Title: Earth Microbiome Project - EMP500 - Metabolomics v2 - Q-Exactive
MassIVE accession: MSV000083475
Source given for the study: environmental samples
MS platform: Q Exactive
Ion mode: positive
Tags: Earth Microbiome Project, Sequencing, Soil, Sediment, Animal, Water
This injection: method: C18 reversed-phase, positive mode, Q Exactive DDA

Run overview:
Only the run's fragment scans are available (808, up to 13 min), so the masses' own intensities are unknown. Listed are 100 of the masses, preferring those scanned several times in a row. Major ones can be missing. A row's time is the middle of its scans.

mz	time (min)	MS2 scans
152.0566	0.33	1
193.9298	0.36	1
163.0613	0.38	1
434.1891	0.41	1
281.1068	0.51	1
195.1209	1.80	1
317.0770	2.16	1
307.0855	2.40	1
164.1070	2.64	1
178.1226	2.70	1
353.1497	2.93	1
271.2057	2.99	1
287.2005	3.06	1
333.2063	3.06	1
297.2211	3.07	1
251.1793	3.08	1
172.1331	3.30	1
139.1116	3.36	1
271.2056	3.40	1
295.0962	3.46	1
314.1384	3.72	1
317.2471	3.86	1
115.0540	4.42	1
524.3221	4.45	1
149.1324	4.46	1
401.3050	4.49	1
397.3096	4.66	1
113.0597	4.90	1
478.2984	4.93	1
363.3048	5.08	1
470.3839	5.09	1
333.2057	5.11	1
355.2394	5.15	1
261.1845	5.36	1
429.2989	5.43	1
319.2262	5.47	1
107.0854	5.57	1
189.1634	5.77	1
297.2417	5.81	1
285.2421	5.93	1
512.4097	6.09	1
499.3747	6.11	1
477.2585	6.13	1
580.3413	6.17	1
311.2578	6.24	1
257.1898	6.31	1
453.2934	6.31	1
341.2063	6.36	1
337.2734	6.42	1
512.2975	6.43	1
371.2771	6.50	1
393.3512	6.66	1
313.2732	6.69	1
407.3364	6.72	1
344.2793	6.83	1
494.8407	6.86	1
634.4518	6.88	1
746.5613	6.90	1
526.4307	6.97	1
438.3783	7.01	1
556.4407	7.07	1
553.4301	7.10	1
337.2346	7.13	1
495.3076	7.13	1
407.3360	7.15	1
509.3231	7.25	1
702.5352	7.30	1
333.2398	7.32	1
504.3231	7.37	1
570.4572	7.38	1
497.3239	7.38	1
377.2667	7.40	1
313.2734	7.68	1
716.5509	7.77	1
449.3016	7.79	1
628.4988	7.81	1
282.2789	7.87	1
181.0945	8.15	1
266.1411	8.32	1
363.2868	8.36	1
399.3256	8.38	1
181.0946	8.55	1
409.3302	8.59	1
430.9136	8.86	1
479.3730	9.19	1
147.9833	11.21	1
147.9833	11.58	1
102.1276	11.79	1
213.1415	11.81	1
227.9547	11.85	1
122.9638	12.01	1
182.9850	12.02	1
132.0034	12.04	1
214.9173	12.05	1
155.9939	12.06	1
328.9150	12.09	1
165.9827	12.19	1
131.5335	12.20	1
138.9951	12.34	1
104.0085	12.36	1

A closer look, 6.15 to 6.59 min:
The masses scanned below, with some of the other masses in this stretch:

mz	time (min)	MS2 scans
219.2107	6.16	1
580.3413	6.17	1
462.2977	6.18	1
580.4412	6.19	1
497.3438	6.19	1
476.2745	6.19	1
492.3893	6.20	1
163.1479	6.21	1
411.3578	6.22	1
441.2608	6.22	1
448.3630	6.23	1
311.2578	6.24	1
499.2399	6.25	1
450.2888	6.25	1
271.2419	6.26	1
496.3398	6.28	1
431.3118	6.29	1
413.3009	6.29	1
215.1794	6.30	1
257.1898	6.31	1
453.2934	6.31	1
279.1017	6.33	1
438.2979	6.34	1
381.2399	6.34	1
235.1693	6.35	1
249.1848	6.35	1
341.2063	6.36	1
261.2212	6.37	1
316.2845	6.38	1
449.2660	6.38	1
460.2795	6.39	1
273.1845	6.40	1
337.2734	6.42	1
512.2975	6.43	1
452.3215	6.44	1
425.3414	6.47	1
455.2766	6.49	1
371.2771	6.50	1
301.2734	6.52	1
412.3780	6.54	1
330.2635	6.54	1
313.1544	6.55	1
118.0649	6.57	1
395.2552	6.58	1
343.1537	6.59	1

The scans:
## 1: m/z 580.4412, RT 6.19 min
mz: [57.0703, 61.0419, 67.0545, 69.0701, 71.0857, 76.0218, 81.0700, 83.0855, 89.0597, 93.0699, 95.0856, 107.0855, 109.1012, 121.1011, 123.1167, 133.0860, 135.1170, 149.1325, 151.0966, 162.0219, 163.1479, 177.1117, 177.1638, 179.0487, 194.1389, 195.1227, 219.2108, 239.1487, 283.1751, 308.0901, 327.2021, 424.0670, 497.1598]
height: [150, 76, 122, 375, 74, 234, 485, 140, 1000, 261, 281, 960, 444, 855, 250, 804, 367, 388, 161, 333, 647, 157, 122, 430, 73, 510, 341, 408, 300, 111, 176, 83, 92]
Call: C30H62NO9+; most likely C30H58O9 as [M+NH4]+. No structure assigned. (p = 0.72).
Peak assignments: m/z 327.2021 C14H31O8+; m/z 283.1751 C12H27O7+; m/z 239.1487 C10H23O6+; m/z 219.2108 C16H27+; m/z 195.1227 C8H19O5+; m/z 194.1389 C8H20NO4+; m/z 179.0487 C13H7O+; m/z 177.1638 C13H21+; m/z 177.1117 C8H17O4+; m/z 163.1479 C12H19+; m/z 151.0966 C6H15O4+; m/z 149.1325 C11H17+; m/z 135.1170 C10H15+; m/z 133.0860 C6H13O3+; m/z 123.1167 C9H15+; m/z 121.1011 C9H13+; m/z 109.1012 C8H13+; m/z 107.0855 C8H11+; m/z 95.0856 C7H11+; m/z 93.0699 C7H9+; m/z 89.0597 C4H9O2+; m/z 83.0855 C6H11+; m/z 81.0700 C6H9+; m/z 71.0857 C5H11+; m/z 69.0701 C5H9+; m/z 67.0545 C5H7+; m/z 57.0703 C4H9+

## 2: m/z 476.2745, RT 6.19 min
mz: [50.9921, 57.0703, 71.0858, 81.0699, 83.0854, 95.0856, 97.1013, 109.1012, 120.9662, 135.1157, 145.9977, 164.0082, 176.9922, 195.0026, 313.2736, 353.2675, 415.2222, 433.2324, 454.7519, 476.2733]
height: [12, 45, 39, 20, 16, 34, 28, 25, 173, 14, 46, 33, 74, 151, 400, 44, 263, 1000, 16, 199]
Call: [M+Na]+ of LPE 16:0, C21H44NO7P; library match, given at the level the spectrum supports. Branching and the place of the chain on the backbone are not determined. Belongs to lysophosphatidylethanolamine.
Peak assignments: m/z 476.2733 C21H44NNaO7P+ (precursor); m/z 433.2324 C19H39NaO7P+ (C2H5N lost); m/z 415.2222 C19H37NaO6P+ (C2H7NO lost); m/z 313.2736 C19H37O3+ (C2H7NNaO4P lost); m/z 195.0026 C3H9NaO6P+; m/z 176.9922 C3H7NaO5P+; m/z 164.0082 C2H8NNaO4P+; m/z 145.9977 C2H6NNaO3P+; m/z 109.1012 C8H13+; m/z 97.1013 C7H13+; m/z 95.0856 C7H11+; m/z 83.0854 C6H11+; m/z 81.0699 C6H9+; m/z 71.0858 C5H11+; m/z 57.0703 C4H9+

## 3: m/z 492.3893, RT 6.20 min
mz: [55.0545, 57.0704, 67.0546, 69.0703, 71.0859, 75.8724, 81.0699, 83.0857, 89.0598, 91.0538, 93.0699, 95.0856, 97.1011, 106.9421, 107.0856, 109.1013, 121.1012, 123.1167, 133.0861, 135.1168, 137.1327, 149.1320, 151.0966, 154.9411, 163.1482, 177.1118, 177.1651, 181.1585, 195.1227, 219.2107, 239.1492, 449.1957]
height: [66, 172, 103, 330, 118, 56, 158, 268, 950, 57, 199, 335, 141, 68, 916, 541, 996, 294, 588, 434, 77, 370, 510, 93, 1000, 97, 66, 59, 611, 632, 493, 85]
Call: C26H54NO7+; most likely C26H50O7 as [M+NH4]+. No structure assigned. (p = 0.93).
Peak assignments: m/z 239.1492 C10H23O6+; m/z 219.2107 C16H27+; m/z 195.1227 C8H19O5+; m/z 181.1585 C12H21O+; m/z 163.1482 C12H19+; m/z 151.0966 C6H15O4+; m/z 149.1320 C11H17+; m/z 137.1327 C10H17+; m/z 135.1168 C10H15+; m/z 123.1167 C9H15+; m/z 121.1012 C9H13+; m/z 109.1013 C8H13+; m/z 107.0856 C8H11+; m/z 97.1011 C7H13+; m/z 95.0856 C7H11+; m/z 93.0699 C7H9+; m/z 91.0538 C7H7+; m/z 83.0857 C6H11+; m/z 81.0699 C6H9+; m/z 71.0859 C5H11+; m/z 69.0703 C5H9+; m/z 67.0546 C5H7+; m/z 57.0704 C4H9+; m/z 55.0545 C4H7+

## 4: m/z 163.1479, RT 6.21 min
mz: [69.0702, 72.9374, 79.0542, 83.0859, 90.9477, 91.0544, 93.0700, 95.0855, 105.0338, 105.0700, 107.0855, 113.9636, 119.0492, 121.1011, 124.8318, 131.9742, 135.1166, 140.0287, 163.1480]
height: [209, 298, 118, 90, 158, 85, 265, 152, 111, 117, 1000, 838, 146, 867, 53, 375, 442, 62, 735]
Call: Composition C12H19+; not identified further. (p = 0.99).
Peak assignments: m/z 163.1480 C12H19+ (precursor); m/z 135.1166 C10H15+ (C2H4 lost); m/z 121.1011 C9H13+ (C3H6 lost); m/z 107.0855 C8H11+ (C4H8 lost); m/z 105.0700 C8H9+ (C4H10 lost); m/z 95.0855 C7H11+ (C5H8 lost); m/z 93.0700 C7H9+ (C5H10 lost); m/z 91.0544 C7H7+ (C5H12 lost); m/z 83.0859 C6H11+ (C6H8 lost); m/z 79.0542 C6H7+ (C6H12 lost); m/z 69.0702 C5H9+ (C7H10 lost)

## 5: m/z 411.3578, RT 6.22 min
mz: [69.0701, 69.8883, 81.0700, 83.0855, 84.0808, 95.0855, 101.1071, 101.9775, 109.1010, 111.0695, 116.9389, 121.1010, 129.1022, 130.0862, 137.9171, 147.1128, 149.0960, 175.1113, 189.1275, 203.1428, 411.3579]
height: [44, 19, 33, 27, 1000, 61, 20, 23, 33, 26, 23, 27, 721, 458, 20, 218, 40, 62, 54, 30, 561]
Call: C24H47N2O3+; most likely C24H46N2O3 as [M+H]+. No structure assigned. (p = 0.93). Class: Carboxylic acids and derivatives. A better scan would help confirm this.
Peak assignments: m/z 411.3579 C24H47N2O3+ (precursor); m/z 189.1275 C13H17O+; m/z 175.1113 C12H15O+; m/z 149.0960 C10H13O+; m/z 147.1128 C6H15N2O2+; m/z 130.0862 C6H12NO2+; m/z 129.1022 C6H13N2O+; m/z 95.0855 C7H11+; m/z 84.0808 C5H10N+; m/z 69.0701 C5H9+

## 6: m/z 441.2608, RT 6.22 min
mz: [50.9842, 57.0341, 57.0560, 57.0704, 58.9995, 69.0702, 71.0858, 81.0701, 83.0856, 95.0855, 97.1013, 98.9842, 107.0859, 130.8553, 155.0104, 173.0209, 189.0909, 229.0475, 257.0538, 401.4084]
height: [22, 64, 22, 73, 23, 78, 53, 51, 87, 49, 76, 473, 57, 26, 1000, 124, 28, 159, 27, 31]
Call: A weak lead: LPG O-14:1, C20H41O8P, [M+H]+. (p = 0.63).
Peak assignments: m/z 229.0475 C6H14O7P+; m/z 173.0209 C3H10O6P+; m/z 155.0104 C3H8O5P+; m/z 107.0859 C8H11+; m/z 98.9842 H4O4P+; m/z 97.1013 C7H13+; m/z 95.0855 C7H11+; m/z 83.0856 C6H11+; m/z 81.0701 C6H9+; m/z 71.0858 C5H11+; m/z 69.0702 C5H9+; m/z 57.0704 C4H9+; m/z 57.0341 C3H5O+

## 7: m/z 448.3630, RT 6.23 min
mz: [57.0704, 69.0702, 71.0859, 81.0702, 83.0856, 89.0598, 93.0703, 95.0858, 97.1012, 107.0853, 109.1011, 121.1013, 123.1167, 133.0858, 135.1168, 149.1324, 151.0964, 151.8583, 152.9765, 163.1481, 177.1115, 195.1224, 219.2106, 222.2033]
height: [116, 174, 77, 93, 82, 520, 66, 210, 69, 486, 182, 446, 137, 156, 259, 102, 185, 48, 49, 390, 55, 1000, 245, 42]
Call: C24H50NO6+; most likely C24H46O6 as [M+NH4]+. No structure assigned. (p = 0.97).
Peak assignments: m/z 219.2106 C16H27+; m/z 195.1224 C8H19O5+; m/z 163.1481 C12H19+; m/z 151.0964 C6H15O4+; m/z 149.1324 C11H17+; m/z 135.1168 C10H15+; m/z 123.1167 C9H15+; m/z 121.1013 C9H13+; m/z 109.1011 C8H13+; m/z 107.0853 C8H11+; m/z 97.1012 C7H13+; m/z 95.0858 C7H11+; m/z 93.0703 C7H9+; m/z 83.0856 C6H11+; m/z 81.0702 C6H9+; m/z 71.0859 C5H11+; m/z 69.0702 C5H9+; m/z 57.0704 C4H9+

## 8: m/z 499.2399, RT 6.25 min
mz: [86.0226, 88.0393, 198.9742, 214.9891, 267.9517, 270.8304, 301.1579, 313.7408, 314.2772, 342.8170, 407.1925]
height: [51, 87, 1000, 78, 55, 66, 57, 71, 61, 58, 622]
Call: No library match. Formula candidates: C22H35N4O9+, score 0.09. Low-mass fragments fit 88.0393 C3H6NO2+.

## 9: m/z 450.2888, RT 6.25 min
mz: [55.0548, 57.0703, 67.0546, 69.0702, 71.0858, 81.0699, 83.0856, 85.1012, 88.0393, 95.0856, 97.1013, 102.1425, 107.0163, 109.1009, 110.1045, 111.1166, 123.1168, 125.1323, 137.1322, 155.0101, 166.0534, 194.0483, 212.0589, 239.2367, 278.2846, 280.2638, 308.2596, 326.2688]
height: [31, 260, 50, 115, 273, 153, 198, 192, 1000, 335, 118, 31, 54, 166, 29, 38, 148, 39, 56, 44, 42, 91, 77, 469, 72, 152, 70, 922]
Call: C22H44NO6S+; most likely C22H43NO6S as [M+H]+. No structure assigned. (p = 0.72).
Peak assignments: m/z 326.2688 C19H36NO3+ (C3H8O3S lost); m/z 280.2638 C18H34NO+ (C4H10O5S lost); m/z 278.2846 C19H36N+ (C3H8O6S lost); m/z 239.2367 C16H31O+; m/z 212.0589 C6H14NO5S+; m/z 194.0483 C6H12NO4S+; m/z 166.0534 C5H12NO3S+; m/z 137.1322 C10H17+; m/z 123.1168 C9H15+; m/z 109.1009 C8H13+; m/z 107.0163 C3H7O2S+; m/z 97.1013 C7H13+; m/z 95.0856 C7H11+; m/z 88.0393 C3H6NO2+; m/z 85.1012 C6H13+; m/z 83.0856 C6H11+; m/z 81.0699 C6H9+; m/z 71.0858 C5H11+; m/z 69.0702 C5H9+; m/z 67.0546 C5H7+; m/z 57.0703 C4H9+

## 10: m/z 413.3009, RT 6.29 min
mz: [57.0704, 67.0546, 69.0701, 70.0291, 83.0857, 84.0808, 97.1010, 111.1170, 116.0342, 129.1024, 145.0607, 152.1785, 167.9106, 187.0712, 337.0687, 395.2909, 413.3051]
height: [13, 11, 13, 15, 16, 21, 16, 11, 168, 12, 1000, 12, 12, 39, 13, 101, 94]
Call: Best ion formula, uncertain: C22H41N2O5+. (p = 0.77). Class: Carboxylic acids and derivatives. A better scan would help confirm this.
Peak assignments: m/z 413.3051 C22H41N2O5+ (precursor); m/z 395.2909 C22H39N2O4+ (H2O lost); m/z 145.0607 C5H9N2O3+; m/z 116.0342 C4H6NO3+

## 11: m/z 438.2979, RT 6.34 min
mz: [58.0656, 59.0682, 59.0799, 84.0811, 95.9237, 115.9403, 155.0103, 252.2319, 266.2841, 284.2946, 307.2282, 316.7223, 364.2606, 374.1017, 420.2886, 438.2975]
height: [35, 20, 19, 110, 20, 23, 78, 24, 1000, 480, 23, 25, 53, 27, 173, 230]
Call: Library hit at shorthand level: LPE O-16:1 | C21H44NO6P | [M+H]+. The chain is known only by its carbons and double bonds. Belongs to ether lysophosphatidylethanolamine.
Peak assignments: m/z 438.2975 C21H45NO6P+ (precursor); m/z 420.2886 C21H43NO5P+ (H2O lost); m/z 364.2606 C18H39NO4P+ (C3H6O2 lost); m/z 284.2946 C18H38NO+ (C3H7O5P lost); m/z 266.2841 C18H36N+ (C3H9O6P lost); m/z 155.0103 C3H8O5P+; m/z 84.0811 C5H10N+

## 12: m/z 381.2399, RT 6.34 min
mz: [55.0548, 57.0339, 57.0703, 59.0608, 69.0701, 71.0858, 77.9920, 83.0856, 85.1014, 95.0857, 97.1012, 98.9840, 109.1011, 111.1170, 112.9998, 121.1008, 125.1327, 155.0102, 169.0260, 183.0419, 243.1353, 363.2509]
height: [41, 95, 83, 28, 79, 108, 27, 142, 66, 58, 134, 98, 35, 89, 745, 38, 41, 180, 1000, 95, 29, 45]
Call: Best ion formula, uncertain: C23H34NaO3+. This ion alone may not settle the call. (p = 0.76).
Peak assignments: m/z 183.0419 C10H8NaO2+ (C13H26O lost); m/z 169.0260 C9H6NaO2+; m/z 125.1327 C9H17+; m/z 111.1170 C8H15+; m/z 97.1012 C7H13+; m/z 95.0857 C7H11+; m/z 85.1014 C6H13+; m/z 83.0856 C6H11+; m/z 71.0858 C5H11+; m/z 69.0701 C5H9+; m/z 57.0703 C4H9+; m/z 57.0339 C3H5O+; m/z 55.0548 C4H7+

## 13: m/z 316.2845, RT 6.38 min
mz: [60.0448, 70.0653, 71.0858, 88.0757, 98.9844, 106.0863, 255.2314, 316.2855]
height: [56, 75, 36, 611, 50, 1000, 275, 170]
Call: [M+H]+ of C18H37NO3; probably N,N-bis(2-hydroxyethyl)tetradecanamide, CCCCCCCCCCCCCC(=O)N(CCO)CCO or a near isomer. (p = 0.73). Class: Fatty Acyls.
Peak assignments: m/z 316.2855 C18H38NO3+ (precursor); m/z 255.2314 C16H31O2+ (C2H7NO lost); m/z 106.0863 C4H12NO2+; m/z 88.0757 C4H10NO+; m/z 70.0653 C4H8N+; m/z 60.0448 C2H6NO+

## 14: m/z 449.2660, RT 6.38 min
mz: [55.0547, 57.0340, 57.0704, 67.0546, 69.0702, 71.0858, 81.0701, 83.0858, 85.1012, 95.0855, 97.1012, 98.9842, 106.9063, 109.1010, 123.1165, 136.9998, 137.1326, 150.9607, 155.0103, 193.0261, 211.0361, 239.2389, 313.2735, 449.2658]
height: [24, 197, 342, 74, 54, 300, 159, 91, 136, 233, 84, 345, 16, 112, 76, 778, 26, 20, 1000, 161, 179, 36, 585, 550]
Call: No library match. Formula candidates: C22H42O7P+, score 0.40. Low-mass fragments fit 123.1165 C9H15+, 109.1010 C8H13+, 97.1012 C7H13+, 95.0855 C7H11+, 85.1012 C6H13+, 83.0858 C6H11+, 81.0701 C6H9+, 71.0858 C5H11+, 69.0702 C5H9+, 67.0546 C5H7+, 57.0704 C4H9+, 57.0340 C3H5O+.

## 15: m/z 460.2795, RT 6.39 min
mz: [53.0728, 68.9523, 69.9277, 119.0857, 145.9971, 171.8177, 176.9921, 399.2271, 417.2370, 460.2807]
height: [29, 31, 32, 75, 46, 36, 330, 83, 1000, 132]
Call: Comes out with scan 11, and the two masses fit one molecule, C21H44NO6P, as [M+H]+ there and [M+Na]+ here. A weak lead: LPE O-16:1, C21H44NO6P, [M+Na]+. (p = 0.53).
Peak assignments: m/z 460.2807 C21H44NNaO6P+ (precursor); m/z 417.2370 C19H39NaO6P+ (C2H5N lost); m/z 399.2271 C19H37NaO5P+ (C2H7NO lost); m/z 176.9921 C3H7NaO5P+; m/z 145.9971 C2H6NNaO3P+; m/z 119.0857 C9H11+

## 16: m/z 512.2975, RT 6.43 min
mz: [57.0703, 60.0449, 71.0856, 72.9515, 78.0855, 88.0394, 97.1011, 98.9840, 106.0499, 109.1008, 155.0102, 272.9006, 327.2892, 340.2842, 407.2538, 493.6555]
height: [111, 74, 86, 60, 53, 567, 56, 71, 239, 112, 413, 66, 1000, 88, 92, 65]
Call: A weak lead: LPS 17:0, C23H46NO9P, [M+H]+. (p = 0.57).
Peak assignments: m/z 340.2842 C20H38NO3+ (C3H9O6P lost); m/z 327.2892 C20H39O3+ (C3H8NO6P lost); m/z 155.0102 C3H8O5P+; m/z 109.1008 C8H13+; m/z 106.0499 C3H8NO3+; m/z 98.9840 H4O4P+; m/z 97.1011 C7H13+; m/z 88.0394 C3H6NO2+; m/z 71.0856 C5H11+; m/z 60.0449 C2H6NO+; m/z 57.0703 C4H9+

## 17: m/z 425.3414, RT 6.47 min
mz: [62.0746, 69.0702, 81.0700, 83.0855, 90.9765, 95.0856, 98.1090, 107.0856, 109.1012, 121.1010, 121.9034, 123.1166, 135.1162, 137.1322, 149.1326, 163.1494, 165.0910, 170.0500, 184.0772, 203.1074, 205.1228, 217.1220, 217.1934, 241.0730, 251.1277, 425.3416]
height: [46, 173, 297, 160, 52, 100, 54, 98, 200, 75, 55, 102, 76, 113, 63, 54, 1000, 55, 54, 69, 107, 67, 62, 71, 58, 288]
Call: [M+H]+ of C29H44O2; a weak lead is alpha-Tocotrienol, CC(C)=CCCC(C)=CCCC(C)=CCCC1(C)CCc2c(C)c(O)c(C)c(C)c2O1 or something close to it. (p = 0.52). Class: Prenol lipids.
Peak assignments: m/z 425.3416 C29H45O2+ (precursor); m/z 217.1220 C14H17O2+; m/z 205.1228 C13H17O2+; m/z 203.1074 C13H15O2+; m/z 165.0910 C10H13O2+; m/z 149.1326 C11H17+; m/z 137.1322 C10H17+; m/z 135.1162 C10H15+; m/z 123.1166 C9H15+; m/z 121.1010 C9H13+; m/z 109.1012 C8H13+; m/z 107.0856 C8H11+; m/z 95.0856 C7H11+; m/z 83.0855 C6H11+; m/z 81.0700 C6H9+; m/z 69.0702 C5H9+
Candidates for C29H44O2 [M+H]+, with the chance of each: alpha-Tocotrienol, CC(C)=CCCC(C)=CCCC(C)=CCCC1(C)CCc2c(C)c(O)c(C)c(C)c2O1 (48%); C=CC(=C(C)CCC=C(C)CCCC(C)C)C1(C)CCc2c(C)c(O)c(C)c(C)c2O1 (3%); something else (49%)

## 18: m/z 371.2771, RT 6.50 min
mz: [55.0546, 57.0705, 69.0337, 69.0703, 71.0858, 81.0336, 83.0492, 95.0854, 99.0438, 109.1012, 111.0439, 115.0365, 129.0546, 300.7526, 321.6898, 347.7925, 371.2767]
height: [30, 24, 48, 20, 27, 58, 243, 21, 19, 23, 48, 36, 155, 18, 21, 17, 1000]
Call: C19H40NaO5+; most likely C19H40O5 as [M+Na]+. No structure assigned. This ion alone may not settle the call. (p = 0.84).
Peak assignments: m/z 371.2767 C19H40NaO5+ (precursor); m/z 129.0546 C6H9O3+; m/z 115.0365 C3H8NaO3+; m/z 111.0439 C6H7O2+; m/z 109.1012 C8H13+; m/z 99.0438 C5H7O2+; m/z 95.0854 C7H11+; m/z 83.0492 C5H7O+; m/z 81.0336 C5H5O+; m/z 71.0858 C5H11+; m/z 69.0703 C5H9+; m/z 69.0337 C4H5O+; m/z 57.0705 C4H9+; m/z 55.0546 C4H7+

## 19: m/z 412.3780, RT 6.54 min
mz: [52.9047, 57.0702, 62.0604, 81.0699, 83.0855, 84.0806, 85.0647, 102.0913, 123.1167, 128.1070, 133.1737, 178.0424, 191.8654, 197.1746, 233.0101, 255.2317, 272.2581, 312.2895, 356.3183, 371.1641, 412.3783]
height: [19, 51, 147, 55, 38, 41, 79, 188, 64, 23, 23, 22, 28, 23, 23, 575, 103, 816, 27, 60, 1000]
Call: C25H50NO3+; most likely C25H49NO3 as [M+H]+. No structure assigned. (p = 0.89).
Peak assignments: m/z 412.3783 C25H50NO3+ (precursor); m/z 312.2895 C19H38NO2+ (C6H12O lost); m/z 272.2581 C16H34NO2+ (C9H16O lost); m/z 255.2317 C16H31O2+ (C9H19NO lost); m/z 123.1167 C9H15+; m/z 102.0913 C5H12NO+; m/z 85.0647 C5H9O+; m/z 84.0806 C5H10N+; m/z 83.0855 C6H11+; m/z 81.0699 C6H9+; m/z 62.0604 C2H8NO+; m/z 57.0702 C4H9+
Candidates for C25H49NO3 [M+H]+, with the chance of each: CCCCCCCCCCCCCC(=O)OCCN1C(C)(C)CC(O)CC1(C)C (in silico) (18%); something else (82%)

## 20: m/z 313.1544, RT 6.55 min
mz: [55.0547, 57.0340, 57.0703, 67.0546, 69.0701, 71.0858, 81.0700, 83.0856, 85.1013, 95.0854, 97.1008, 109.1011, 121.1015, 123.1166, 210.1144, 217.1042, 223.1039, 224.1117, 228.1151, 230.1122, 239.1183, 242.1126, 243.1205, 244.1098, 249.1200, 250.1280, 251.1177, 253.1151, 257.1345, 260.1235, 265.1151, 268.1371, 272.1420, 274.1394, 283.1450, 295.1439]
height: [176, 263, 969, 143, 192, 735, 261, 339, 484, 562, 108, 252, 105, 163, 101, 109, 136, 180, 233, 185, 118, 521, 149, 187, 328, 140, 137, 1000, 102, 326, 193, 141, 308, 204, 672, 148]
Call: Best ion formula, uncertain: C18H21N2O3+. (p = 0.54).
Peak assignments: m/z 295.1439 C18H19N2O2+ (H2O lost); m/z 283.1450 C17H19N2O2+ (CH2O lost); m/z 251.1177 C16H15N2O+ (C2H6O2 lost); m/z 244.1098 C15H16O3+•; m/z 239.1183 C15H15N2O+ (C3H6O2 lost); m/z 228.1151 C15H16O2+•; m/z 210.1144 C14H14N2+•; m/z 123.1166 C9H15+ (C9H6N2O3 lost); m/z 121.1015 C9H13+ (C9H8N2O3 lost); m/z 109.1011 C8H13+; m/z 97.1008 C7H13+; m/z 95.0854 C7H11+; m/z 85.1013 C6H13+; m/z 83.0856 C6H11+; m/z 81.0700 C6H9+; m/z 71.0858 C5H11+; m/z 69.0701 C5H9+; m/z 67.0546 C5H7+; m/z 57.0703 C4H9+; m/z 57.0340 C3H5O+; m/z 55.0547 C4H7+

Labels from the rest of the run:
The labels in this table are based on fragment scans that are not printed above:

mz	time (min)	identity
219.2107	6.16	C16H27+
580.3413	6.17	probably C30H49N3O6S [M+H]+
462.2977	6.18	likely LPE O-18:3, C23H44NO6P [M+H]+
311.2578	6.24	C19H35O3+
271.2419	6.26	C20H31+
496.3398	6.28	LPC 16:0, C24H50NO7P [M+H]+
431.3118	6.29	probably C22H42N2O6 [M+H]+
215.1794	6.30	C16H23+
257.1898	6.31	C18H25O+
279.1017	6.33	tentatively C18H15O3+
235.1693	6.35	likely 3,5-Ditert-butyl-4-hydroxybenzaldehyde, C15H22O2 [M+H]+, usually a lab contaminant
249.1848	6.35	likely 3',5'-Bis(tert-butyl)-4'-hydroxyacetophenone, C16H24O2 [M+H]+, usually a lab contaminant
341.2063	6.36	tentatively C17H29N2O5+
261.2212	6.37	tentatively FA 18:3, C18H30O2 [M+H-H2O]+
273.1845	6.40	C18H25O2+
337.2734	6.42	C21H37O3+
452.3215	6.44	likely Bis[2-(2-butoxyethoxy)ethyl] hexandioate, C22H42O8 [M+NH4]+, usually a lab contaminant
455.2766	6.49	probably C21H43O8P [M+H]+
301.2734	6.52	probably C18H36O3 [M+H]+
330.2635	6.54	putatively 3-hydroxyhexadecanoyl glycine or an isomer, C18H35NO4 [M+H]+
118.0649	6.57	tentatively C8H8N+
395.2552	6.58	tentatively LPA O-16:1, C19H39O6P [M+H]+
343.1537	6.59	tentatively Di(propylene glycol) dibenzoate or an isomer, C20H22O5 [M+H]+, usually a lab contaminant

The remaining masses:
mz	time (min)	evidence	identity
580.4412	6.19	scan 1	probably C30H58O9 [M+NH4]+
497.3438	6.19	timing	probably [M+Na]+ of the molecule that gives 492.3893 (C26H50O7)
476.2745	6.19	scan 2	putatively LPE 16:0, C21H44NO7P [M+Na]+
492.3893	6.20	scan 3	probably C26H50O7 [M+NH4]+
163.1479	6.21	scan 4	C12H19+
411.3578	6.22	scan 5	probably C24H46N2O3 [M+H]+
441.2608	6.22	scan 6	tentatively LPG O-14:1, C20H41O8P [M+H]+
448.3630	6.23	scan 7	probably C24H46O6 [M+NH4]+
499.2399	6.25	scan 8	not assigned
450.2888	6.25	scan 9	probably C22H43NO6S [M+H]+
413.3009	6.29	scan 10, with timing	probably [M+H-H2O]+ of the molecule that gives 431.3118 (C22H42N2O6)
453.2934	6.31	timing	probably [M+Na]+ of the molecule that gives 431.3118 (C22H42N2O6)
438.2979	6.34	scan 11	putatively LPE O-16:1, C21H44NO6P [M+H]+
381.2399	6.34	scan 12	tentatively C23H34NaO3+
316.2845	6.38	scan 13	likely N,N-bis(2-hydroxyethyl)tetradecanamide or an isomer, C18H37NO3 [M+H]+, usually a lab contaminant
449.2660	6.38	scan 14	not assigned
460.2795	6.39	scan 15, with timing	probably [M+Na]+ of the molecule that gives 438.2979 (putatively LPE O-16:1)
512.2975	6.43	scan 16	tentatively LPS 17:0, C23H46NO9P [M+H]+
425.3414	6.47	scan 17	tentatively alpha-Tocotrienol or an isomer, C29H44O2 [M+H]+
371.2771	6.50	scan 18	probably C19H40O5 [M+Na]+
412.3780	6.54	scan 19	probably C25H49NO3 [M+H]+
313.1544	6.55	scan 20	tentatively C18H21N2O3+

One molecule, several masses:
- At 6.20 min, 2 masses probably come from one molecule, C26H50O7: 492.3893 [M+NH4]+ and 497.3438 [M+Na]+.
- At 6.29 min, 3 masses probably come from one molecule, C22H42N2O6: 431.3118 [M+H]+, 453.2934 [M+Na]+ and 413.3009 [M+H-H2O]+.
- At 6.34 min, 2 masses probably come from one molecule, putatively LPE O-16:1 (C21H44NO6P): 438.2979 [M+H]+ and 460.2795 [M+Na]+.